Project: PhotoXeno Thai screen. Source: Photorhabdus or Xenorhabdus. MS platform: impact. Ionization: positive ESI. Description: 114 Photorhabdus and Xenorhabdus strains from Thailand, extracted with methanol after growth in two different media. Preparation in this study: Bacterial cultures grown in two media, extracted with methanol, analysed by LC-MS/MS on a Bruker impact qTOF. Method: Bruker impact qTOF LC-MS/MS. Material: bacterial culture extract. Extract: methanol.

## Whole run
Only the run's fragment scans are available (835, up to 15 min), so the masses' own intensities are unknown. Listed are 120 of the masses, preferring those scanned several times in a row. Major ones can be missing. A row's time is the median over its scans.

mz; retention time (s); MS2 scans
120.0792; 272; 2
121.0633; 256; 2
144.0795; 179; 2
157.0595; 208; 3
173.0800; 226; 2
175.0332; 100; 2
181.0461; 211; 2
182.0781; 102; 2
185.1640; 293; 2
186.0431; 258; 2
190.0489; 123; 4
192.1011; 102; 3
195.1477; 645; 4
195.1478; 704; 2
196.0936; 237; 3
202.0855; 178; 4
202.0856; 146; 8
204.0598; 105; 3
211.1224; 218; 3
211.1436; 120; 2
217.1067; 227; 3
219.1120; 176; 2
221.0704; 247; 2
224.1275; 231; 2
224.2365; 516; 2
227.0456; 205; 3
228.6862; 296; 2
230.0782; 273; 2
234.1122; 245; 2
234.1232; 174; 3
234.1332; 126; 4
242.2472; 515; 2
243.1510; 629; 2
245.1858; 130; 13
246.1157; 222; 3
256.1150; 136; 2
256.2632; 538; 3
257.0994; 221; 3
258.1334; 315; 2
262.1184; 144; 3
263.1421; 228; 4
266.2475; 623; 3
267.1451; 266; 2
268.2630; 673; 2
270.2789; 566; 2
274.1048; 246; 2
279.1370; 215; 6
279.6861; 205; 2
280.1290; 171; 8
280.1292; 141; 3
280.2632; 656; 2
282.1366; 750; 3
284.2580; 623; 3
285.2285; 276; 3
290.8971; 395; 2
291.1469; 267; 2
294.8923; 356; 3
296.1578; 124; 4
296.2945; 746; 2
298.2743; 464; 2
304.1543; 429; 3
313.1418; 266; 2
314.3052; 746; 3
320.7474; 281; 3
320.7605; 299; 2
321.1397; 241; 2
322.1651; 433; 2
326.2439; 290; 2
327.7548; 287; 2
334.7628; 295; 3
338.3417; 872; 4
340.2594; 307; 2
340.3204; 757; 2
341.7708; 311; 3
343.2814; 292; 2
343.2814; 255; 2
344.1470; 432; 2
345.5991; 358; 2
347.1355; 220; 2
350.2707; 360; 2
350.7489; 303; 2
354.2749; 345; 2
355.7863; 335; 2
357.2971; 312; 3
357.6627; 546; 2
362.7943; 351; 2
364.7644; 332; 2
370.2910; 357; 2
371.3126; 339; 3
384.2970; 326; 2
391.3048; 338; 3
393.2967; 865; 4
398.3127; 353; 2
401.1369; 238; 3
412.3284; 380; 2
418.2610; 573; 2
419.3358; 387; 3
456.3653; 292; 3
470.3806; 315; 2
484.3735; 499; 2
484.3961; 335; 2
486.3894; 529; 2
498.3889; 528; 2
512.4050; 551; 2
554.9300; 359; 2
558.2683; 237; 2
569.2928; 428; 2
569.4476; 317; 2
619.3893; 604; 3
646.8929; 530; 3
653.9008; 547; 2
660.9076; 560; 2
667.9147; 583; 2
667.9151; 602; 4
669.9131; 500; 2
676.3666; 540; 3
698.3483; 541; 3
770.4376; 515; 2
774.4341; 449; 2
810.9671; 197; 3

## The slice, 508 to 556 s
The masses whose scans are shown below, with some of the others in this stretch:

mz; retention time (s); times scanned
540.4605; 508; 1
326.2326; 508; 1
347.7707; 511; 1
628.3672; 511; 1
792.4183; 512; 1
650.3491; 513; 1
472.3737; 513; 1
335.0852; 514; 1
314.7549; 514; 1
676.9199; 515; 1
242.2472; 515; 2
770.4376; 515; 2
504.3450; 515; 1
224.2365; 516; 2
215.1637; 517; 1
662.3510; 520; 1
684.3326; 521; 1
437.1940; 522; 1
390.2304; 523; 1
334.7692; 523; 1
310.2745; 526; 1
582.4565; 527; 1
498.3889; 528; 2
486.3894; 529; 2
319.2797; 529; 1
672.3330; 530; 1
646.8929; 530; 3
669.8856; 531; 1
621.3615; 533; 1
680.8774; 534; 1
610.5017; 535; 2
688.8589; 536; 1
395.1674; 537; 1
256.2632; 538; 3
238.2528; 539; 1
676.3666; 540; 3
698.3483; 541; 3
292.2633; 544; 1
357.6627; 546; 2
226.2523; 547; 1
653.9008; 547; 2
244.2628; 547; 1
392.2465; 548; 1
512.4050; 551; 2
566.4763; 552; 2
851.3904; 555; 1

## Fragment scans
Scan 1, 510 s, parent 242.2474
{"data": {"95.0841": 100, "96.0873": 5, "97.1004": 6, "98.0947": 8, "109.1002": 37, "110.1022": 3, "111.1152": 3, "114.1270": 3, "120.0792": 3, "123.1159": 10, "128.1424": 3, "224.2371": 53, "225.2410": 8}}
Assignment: Composition C15H32NO+; not identified further. Estimated probability 1.00.
Peaks:
- 95.0841 C7H11+
- 97.1004 C7H13+
- 98.0947 C6H12N+
- 109.1002 C8H13+
- 123.1159 C9H15+
- 224.2371 C15H30N+ loss of H2O

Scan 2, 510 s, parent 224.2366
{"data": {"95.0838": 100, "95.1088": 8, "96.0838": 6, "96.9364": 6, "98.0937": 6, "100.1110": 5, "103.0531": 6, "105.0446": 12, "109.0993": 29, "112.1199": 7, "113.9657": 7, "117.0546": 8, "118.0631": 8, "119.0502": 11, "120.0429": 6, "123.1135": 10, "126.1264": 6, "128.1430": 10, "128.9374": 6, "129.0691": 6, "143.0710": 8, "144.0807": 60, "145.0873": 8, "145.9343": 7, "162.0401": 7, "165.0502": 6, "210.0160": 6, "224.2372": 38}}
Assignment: Best ion formula, uncertain: C15H30N+. Estimated probability 0.82.
Peaks:
- 95.0838 C7H11+
- 100.1110 C6H14N+
- 109.0993 C8H13+
- 126.1264 C8H16N+ loss of C7H14
- 128.1430 C8H18N+ loss of C7H12
- 224.2372 precursor

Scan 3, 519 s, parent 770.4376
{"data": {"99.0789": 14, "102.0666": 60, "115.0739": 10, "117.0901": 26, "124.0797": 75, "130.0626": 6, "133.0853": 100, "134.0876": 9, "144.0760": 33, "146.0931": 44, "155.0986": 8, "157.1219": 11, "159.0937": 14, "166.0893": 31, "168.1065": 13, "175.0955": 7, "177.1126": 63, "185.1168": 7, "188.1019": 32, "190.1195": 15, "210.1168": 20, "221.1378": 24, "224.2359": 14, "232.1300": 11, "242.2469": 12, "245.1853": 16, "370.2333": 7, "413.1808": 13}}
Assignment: Best ion formula, uncertain: C39H60N7O9+. A better scan would help confirm this. Estimated probability 0.70.
Peaks:
- 99.0789 C6H11O+
- 102.0666 C3H8N3O+
- 115.0739 C6H11O2+
- 117.0901 C6H13O2+
- 130.0626 C9H8N+
- 144.0760 C5H10N3O2+
- 157.1219 C9H17O2+
- 185.1168 C10H17O3+
- 188.1019 C7H14N3O3+
- 210.1168 C5H16N5O4+
- 224.2359 C15H30N+
- 242.2469 C15H32NO+
- 245.1853 C12H25N2O3+

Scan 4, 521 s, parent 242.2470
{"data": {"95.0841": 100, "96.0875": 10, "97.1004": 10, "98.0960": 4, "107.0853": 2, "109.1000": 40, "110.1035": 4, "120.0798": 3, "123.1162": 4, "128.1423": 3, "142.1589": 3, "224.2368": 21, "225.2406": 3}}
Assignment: Ion C15H32NO+, likely [M+H]+ of C15H31NO; structure open. Estimated probability 0.98.
Peaks:
- 95.0841 C7H11+
- 97.1004 C7H13+
- 109.1000 C8H13+
- 123.1162 C9H15+
- 224.2368 C15H30N+ loss of H2O

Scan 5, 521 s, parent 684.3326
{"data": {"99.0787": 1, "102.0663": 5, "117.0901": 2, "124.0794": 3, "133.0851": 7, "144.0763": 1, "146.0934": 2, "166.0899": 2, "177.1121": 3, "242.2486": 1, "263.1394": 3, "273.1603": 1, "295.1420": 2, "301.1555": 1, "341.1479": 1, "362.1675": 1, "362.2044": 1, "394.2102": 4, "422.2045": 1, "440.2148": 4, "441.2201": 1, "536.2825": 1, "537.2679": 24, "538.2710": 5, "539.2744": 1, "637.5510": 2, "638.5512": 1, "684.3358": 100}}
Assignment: Best ion formula, uncertain: C36H47N5NaO7+. Estimated probability 0.51.
Peaks:
- 99.0787 C6H11O+
- 102.0663 C3H8N3O+
- 117.0901 C6H13O2+
- 242.2486 C15H32NO+
- 684.3358 precursor

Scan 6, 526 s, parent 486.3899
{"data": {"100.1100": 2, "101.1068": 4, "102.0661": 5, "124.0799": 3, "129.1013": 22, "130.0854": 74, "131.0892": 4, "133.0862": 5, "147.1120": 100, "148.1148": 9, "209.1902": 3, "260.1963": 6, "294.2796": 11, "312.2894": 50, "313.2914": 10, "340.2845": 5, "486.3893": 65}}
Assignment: Ion C26H52N3O5+, likely [M+H]+ of C26H51N3O5; structure open. Estimated probability 1.00. Class: Polypeptides.
Peaks:
- 102.0661 C3H8N3O+
- 129.1013 C6H13N2O+
- 130.0854 C6H12NO2+
- 147.1120 C6H15N2O2+
- 294.2796 C19H36NO+
- 312.2894 C19H38NO2+
- 340.2845 C20H38NO3+
- 486.3893 precursor
Possible structures for C26H51N3O5 [M+H]+ (probability):
- CCCCCCCCCCCC(O)CC(=O)NC(C(=O)NC(CCCCN)C(=O)O)C(C)CC (in silico) (0.09)
- CCCCCCCCCCCC(O)CC(=O)NC(CC(C)C)C(=O)NC(CCCCN)C(=O)O (in silico) (0.04)
- other (0.87)

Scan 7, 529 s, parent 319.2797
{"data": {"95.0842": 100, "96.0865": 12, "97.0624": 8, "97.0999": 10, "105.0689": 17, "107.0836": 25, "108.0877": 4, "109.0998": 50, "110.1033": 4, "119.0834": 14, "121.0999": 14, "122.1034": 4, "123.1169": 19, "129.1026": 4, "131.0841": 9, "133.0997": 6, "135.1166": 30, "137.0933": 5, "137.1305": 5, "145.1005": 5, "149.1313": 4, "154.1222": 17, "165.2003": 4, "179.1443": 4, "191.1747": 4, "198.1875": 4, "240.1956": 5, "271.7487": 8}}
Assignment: By mass alone: 97.0999 C7H13+.

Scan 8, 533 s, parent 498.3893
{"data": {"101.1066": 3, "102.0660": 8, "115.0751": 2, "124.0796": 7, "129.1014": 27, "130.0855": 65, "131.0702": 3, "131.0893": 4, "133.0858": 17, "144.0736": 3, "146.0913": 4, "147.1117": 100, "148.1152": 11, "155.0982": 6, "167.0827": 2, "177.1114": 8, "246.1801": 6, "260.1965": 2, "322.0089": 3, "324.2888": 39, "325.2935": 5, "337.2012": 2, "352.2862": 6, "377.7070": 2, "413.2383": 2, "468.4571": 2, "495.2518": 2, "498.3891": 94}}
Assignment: Ion C27H52N3O5+, likely [M+H]+ of C27H51N3O5; structure open. Estimated probability 0.78.
Peaks:
- 102.0660 C3H8N3O+
- 129.1014 C6H13N2O+
- 130.0855 C6H12NO2+
- 147.1117 C6H15N2O2+
- 246.1801 C11H24N3O3+
- 324.2888 C20H38NO2+
- 498.3891 precursor

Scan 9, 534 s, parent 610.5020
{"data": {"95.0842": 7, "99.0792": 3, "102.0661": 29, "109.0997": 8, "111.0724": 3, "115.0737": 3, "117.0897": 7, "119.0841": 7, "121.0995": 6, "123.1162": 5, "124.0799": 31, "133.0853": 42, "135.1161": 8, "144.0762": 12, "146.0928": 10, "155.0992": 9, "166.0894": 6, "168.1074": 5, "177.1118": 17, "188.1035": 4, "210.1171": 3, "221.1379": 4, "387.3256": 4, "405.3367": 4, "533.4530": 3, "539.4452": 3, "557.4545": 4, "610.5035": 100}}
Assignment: Ion C36H68NO6+, likely [M+NH4]+ of C36H64O6; structure open. Estimated probability 0.77.
Peaks:
- 95.0842 C7H11+
- 99.0792 C6H11O+
- 109.0997 C8H13+
- 115.0737 C6H11O2+
- 117.0897 C6H13O2+
- 119.0841 C9H11+
- 121.0995 C9H13+
- 123.1162 C9H15+
- 135.1161 C10H15+
- 405.3367 C26H45O3+
- 533.4530 C34H61O4+ loss of C2H7NO2
- 539.4452 C36H59O3+
- 557.4545 C36H61O4+ loss of 2 H2O + NH3
- 610.5035 precursor

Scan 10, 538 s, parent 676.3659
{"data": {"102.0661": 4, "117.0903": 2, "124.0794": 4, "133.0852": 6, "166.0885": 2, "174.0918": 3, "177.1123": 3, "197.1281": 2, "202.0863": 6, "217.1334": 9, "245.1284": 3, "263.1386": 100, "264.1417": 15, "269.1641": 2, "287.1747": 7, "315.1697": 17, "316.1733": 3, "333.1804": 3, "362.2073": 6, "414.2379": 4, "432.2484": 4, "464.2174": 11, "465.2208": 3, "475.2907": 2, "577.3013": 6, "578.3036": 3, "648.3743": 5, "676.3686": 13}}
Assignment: Ion C37H50N5O7+, likely [M+H]+ of C37H49N5O7; structure open. Estimated probability 0.99. Class: Peptidomimetics.
Peaks:
- 202.0863 C12H12NO2+
- 217.1334 C13H17N2O+
- 464.2174 C26H30N3O5+
- 577.3013 C32H41N4O6+ loss of C5H9NO
- 648.3743 C36H50N5O6+ loss of CO
- 676.3686 precursor

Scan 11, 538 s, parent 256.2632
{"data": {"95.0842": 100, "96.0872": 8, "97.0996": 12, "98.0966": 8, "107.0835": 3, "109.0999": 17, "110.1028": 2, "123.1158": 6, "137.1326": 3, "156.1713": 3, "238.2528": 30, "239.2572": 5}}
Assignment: Ion C16H34NO+, likely [M+H]+ of C16H33NO; structure open. Estimated probability 0.84.
Peaks:
- 95.0842 C7H11+
- 97.0996 C7H13+
- 98.0966 C6H12N+
- 109.0999 C8H13+
- 123.1158 C9H15+
- 238.2528 C16H32N+ loss of H2O

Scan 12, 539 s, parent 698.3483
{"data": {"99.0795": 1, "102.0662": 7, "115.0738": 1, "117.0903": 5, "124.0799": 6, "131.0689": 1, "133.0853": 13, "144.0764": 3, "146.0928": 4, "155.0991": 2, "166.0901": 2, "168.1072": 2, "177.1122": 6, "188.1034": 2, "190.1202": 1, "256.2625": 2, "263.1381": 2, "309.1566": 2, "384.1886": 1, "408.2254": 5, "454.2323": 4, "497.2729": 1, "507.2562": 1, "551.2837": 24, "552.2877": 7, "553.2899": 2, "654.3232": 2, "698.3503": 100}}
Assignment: Appears at about the same time as scan 10, and the two masses fit one molecule, C37H49N5O7, as [M+H]+ there and [M+Na]+ here. That would make the ion C37H49N5NaO7+.
Peaks:
- 99.0795 C6H11O+
- 102.0662 C3H8N3O+
- 115.0738 C6H11O2+
- 117.0903 C6H13O2+
- 131.0689 C6H11O3+
- 256.2625 C16H34NO+
- 698.3503 precursor

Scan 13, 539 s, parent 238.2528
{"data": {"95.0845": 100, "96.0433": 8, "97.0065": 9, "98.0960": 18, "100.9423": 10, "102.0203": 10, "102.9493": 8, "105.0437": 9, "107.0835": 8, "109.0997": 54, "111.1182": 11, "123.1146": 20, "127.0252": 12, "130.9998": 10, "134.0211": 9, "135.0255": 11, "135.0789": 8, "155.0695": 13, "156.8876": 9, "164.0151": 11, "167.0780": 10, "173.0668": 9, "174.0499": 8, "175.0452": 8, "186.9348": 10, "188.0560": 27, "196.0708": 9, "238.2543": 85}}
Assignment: Appears at about the same time as scan 11, and together they fit one molecule, C16H33NO, as [M+H]+ there and [M+H-H2O]+ here. That would make the ion C16H32N+.
Peaks:
- 95.0845 C7H11+
- 98.0960 C6H12N+
- 107.0835 C8H11+
- 109.0997 C8H13+
- 123.1146 C9H15+
- 238.2543 precursor

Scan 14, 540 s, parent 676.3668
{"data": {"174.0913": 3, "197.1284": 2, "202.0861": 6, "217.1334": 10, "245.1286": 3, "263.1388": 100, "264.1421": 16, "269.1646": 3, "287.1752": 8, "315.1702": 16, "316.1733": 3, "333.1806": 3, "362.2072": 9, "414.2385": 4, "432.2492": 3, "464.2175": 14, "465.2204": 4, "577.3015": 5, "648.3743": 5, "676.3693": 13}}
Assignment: Ion C37H50N5O7+, likely [M+H]+ of C37H49N5O7; structure open. Estimated probability 0.99. Class: Peptidomimetics.
Peaks:
- 202.0861 C12H12NO2+
- 217.1334 C13H17N2O+
- 464.2175 C26H30N3O5+
- 577.3015 C32H41N4O6+ loss of C5H9NO
- 648.3743 C36H50N5O6+ loss of CO
- 676.3693 precursor

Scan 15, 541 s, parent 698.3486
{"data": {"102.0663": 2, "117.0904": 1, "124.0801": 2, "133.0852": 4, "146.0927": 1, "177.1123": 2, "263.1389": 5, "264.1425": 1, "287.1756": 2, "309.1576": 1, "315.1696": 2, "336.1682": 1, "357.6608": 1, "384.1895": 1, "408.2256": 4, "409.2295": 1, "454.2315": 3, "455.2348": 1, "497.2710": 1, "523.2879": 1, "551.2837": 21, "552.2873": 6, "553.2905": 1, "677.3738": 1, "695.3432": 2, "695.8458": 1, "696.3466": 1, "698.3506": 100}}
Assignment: Appears at about the same time as scan 10, and the two masses fit one molecule, C37H49N5O7, as [M+H]+ there and [M+Na]+ here. The ion is then C37H49N5NaO7+.
Peaks:
- 102.0663 C3H8N3O+
- 117.0904 C6H13O2+

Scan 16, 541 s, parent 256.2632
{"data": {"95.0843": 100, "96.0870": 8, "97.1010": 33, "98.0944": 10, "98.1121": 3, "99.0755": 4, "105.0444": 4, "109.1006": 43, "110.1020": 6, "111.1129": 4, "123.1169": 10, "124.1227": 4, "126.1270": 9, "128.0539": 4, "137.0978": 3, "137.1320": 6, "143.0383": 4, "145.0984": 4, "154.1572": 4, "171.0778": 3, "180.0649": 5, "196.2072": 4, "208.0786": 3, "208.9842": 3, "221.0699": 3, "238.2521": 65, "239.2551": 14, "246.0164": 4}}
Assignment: Ion C16H34NO+, likely [M+H]+ of C16H33NO; structure open. Estimated probability 0.81.
Peaks:
- 95.0843 C7H11+
- 97.1010 C7H13+
- 98.0944 C6H12N+
- 109.1006 C8H13+
- 123.1169 C9H15+
- 126.1270 C8H16N+
- 137.1320 C10H17+
- 238.2521 C16H32N+ loss of H2O

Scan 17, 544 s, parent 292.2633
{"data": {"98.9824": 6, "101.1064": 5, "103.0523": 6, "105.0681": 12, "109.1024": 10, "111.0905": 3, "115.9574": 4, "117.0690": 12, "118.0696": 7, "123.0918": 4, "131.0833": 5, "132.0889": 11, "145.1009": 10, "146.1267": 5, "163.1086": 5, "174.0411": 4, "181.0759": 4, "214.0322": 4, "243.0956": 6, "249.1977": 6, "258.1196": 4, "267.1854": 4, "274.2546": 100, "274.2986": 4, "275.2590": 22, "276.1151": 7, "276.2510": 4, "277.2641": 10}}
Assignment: Best ion formula, uncertain: C19H34NO+. A better scan would help confirm this.

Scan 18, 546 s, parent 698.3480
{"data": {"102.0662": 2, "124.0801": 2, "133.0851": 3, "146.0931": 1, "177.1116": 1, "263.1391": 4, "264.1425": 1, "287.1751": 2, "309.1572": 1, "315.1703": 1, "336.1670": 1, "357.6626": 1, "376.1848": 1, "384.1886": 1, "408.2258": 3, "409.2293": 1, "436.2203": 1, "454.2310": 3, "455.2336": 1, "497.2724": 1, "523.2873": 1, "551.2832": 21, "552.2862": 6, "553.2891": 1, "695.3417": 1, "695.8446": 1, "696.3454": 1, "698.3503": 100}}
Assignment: Comes out with scan 10, and the two masses fit one molecule, C37H49N5O7, as [M+H]+ there and [M+Na]+ here. So this ion is probably C37H49N5NaO7+.
Peaks:
- 102.0662 C3H8N3O+

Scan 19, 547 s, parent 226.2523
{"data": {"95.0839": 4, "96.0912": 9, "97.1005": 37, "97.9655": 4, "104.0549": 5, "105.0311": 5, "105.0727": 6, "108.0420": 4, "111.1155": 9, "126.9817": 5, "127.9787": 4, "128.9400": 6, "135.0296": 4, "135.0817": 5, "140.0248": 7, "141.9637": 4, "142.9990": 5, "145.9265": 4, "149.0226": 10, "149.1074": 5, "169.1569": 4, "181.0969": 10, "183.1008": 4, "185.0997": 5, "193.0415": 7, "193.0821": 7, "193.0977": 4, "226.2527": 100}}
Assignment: Composition C15H32N+; not identified further. This ion alone may not settle the call.

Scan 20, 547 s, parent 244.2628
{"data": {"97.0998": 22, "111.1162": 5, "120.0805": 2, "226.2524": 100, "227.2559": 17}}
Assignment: Tentatively the lipid SPB 15:0;O (C15H33NO, [M+H]+). Estimated probability 0.58.
Peaks:
- 97.0998 C7H13+
- 111.1162 C8H15+
- 226.2524 C15H32N+ loss of H2O

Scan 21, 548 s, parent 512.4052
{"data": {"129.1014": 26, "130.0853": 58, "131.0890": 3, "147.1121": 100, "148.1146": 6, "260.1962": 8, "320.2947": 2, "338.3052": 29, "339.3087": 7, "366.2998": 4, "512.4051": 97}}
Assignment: Ion C28H54N3O5+, likely [M+H]+ of C28H53N3O5; structure open. Estimated probability 0.83.
Peaks:
- 129.1014 C6H13N2O+
- 130.0853 C6H12NO2+
- 147.1121 C6H15N2O2+
- 260.1962 C12H26N3O3+
- 338.3052 C21H40NO2+
- 512.4051 precursor

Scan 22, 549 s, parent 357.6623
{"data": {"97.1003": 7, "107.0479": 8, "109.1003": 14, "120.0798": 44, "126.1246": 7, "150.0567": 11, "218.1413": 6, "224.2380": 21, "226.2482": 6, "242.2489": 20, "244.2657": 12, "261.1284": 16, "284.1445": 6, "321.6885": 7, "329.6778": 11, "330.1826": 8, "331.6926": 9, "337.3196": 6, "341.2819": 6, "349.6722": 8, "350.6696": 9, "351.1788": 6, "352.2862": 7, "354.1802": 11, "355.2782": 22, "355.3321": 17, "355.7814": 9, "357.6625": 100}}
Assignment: Neutral losses: HCl to 321.6885. By mass alone: 97.1003 C7H13+.

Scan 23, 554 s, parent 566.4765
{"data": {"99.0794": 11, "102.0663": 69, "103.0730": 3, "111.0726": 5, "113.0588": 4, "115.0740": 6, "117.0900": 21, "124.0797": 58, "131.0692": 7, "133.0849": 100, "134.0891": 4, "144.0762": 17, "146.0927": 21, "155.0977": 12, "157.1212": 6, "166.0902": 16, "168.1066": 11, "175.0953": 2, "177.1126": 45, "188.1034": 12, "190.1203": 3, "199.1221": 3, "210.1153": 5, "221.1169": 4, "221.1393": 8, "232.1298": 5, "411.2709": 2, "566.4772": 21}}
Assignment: Ion C34H64NO5+, likely [M+NH4]+ of C34H60O5; structure open. A better scan would help confirm this. Estimated probability 0.72.
Peaks:
- 99.0794 C6H11O+
- 113.0588 C6H9O2+
- 115.0740 C6H11O2+
- 117.0900 C6H13O2+
- 131.0692 C6H11O3+
- 157.1212 C9H17O2+
- 232.1298 C14H18NO2+
- 566.4772 precursor

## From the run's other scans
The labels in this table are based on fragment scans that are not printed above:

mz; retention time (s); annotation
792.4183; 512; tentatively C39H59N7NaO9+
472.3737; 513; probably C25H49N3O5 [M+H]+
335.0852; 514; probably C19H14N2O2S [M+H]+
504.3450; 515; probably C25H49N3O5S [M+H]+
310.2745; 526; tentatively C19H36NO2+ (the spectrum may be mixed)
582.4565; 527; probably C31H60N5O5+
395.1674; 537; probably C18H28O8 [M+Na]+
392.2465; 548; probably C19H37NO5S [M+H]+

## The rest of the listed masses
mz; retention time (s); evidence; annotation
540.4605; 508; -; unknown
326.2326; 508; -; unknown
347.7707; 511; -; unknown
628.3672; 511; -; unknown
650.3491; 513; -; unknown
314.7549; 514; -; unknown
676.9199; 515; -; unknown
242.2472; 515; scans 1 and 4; probably C15H31NO [M+H]+
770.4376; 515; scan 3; tentatively C39H60N7O9+
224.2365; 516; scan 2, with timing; probably [M+H-H2O]+ of the molecule that gives 242.2472 (C15H31NO)
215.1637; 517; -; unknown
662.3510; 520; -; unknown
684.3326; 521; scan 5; tentatively C36H47N5NaO7+
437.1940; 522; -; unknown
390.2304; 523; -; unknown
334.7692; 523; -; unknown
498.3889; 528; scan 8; probably C27H51N3O5 [M+H]+
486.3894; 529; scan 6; probably C26H51N3O5 [M+H]+
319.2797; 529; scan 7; unknown
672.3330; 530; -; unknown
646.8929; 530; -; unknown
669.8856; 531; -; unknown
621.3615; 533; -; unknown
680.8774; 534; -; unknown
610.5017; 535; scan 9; probably C36H64O6 [M+NH4]+
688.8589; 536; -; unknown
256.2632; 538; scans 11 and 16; probably C16H33NO [M+H]+
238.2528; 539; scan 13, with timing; probably [M+H-H2O]+ of the molecule that gives 256.2632 (C16H33NO)
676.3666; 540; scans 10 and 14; probably C37H49N5O7 [M+H]+
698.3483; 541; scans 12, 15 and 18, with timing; probably [M+Na]+ of the molecule that gives 676.3666 (C37H49N5O7)
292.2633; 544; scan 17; tentatively C19H34NO+
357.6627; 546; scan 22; unknown
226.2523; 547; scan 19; probably C15H32N+
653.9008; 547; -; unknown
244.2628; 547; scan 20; tentatively SPB 15:0;O, C15H33NO [M+H]+
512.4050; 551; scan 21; probably C28H53N3O5 [M+H]+
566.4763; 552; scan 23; probably C34H60O5 [M+NH4]+
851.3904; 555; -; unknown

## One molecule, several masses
- At 515 s, 2 masses probably come from one molecule, C15H31NO: 242.2472 [M+H]+ and 224.2365 [M+H-H2O]+.
- At 538 s, 2 masses probably come from one molecule, C16H33NO: 256.2632 [M+H]+ and 238.2528 [M+H-H2O]+.
- At 540 s, 2 masses probably come from one molecule, C37H49N5O7: 676.3666 [M+H]+ and 698.3483 [M+Na]+.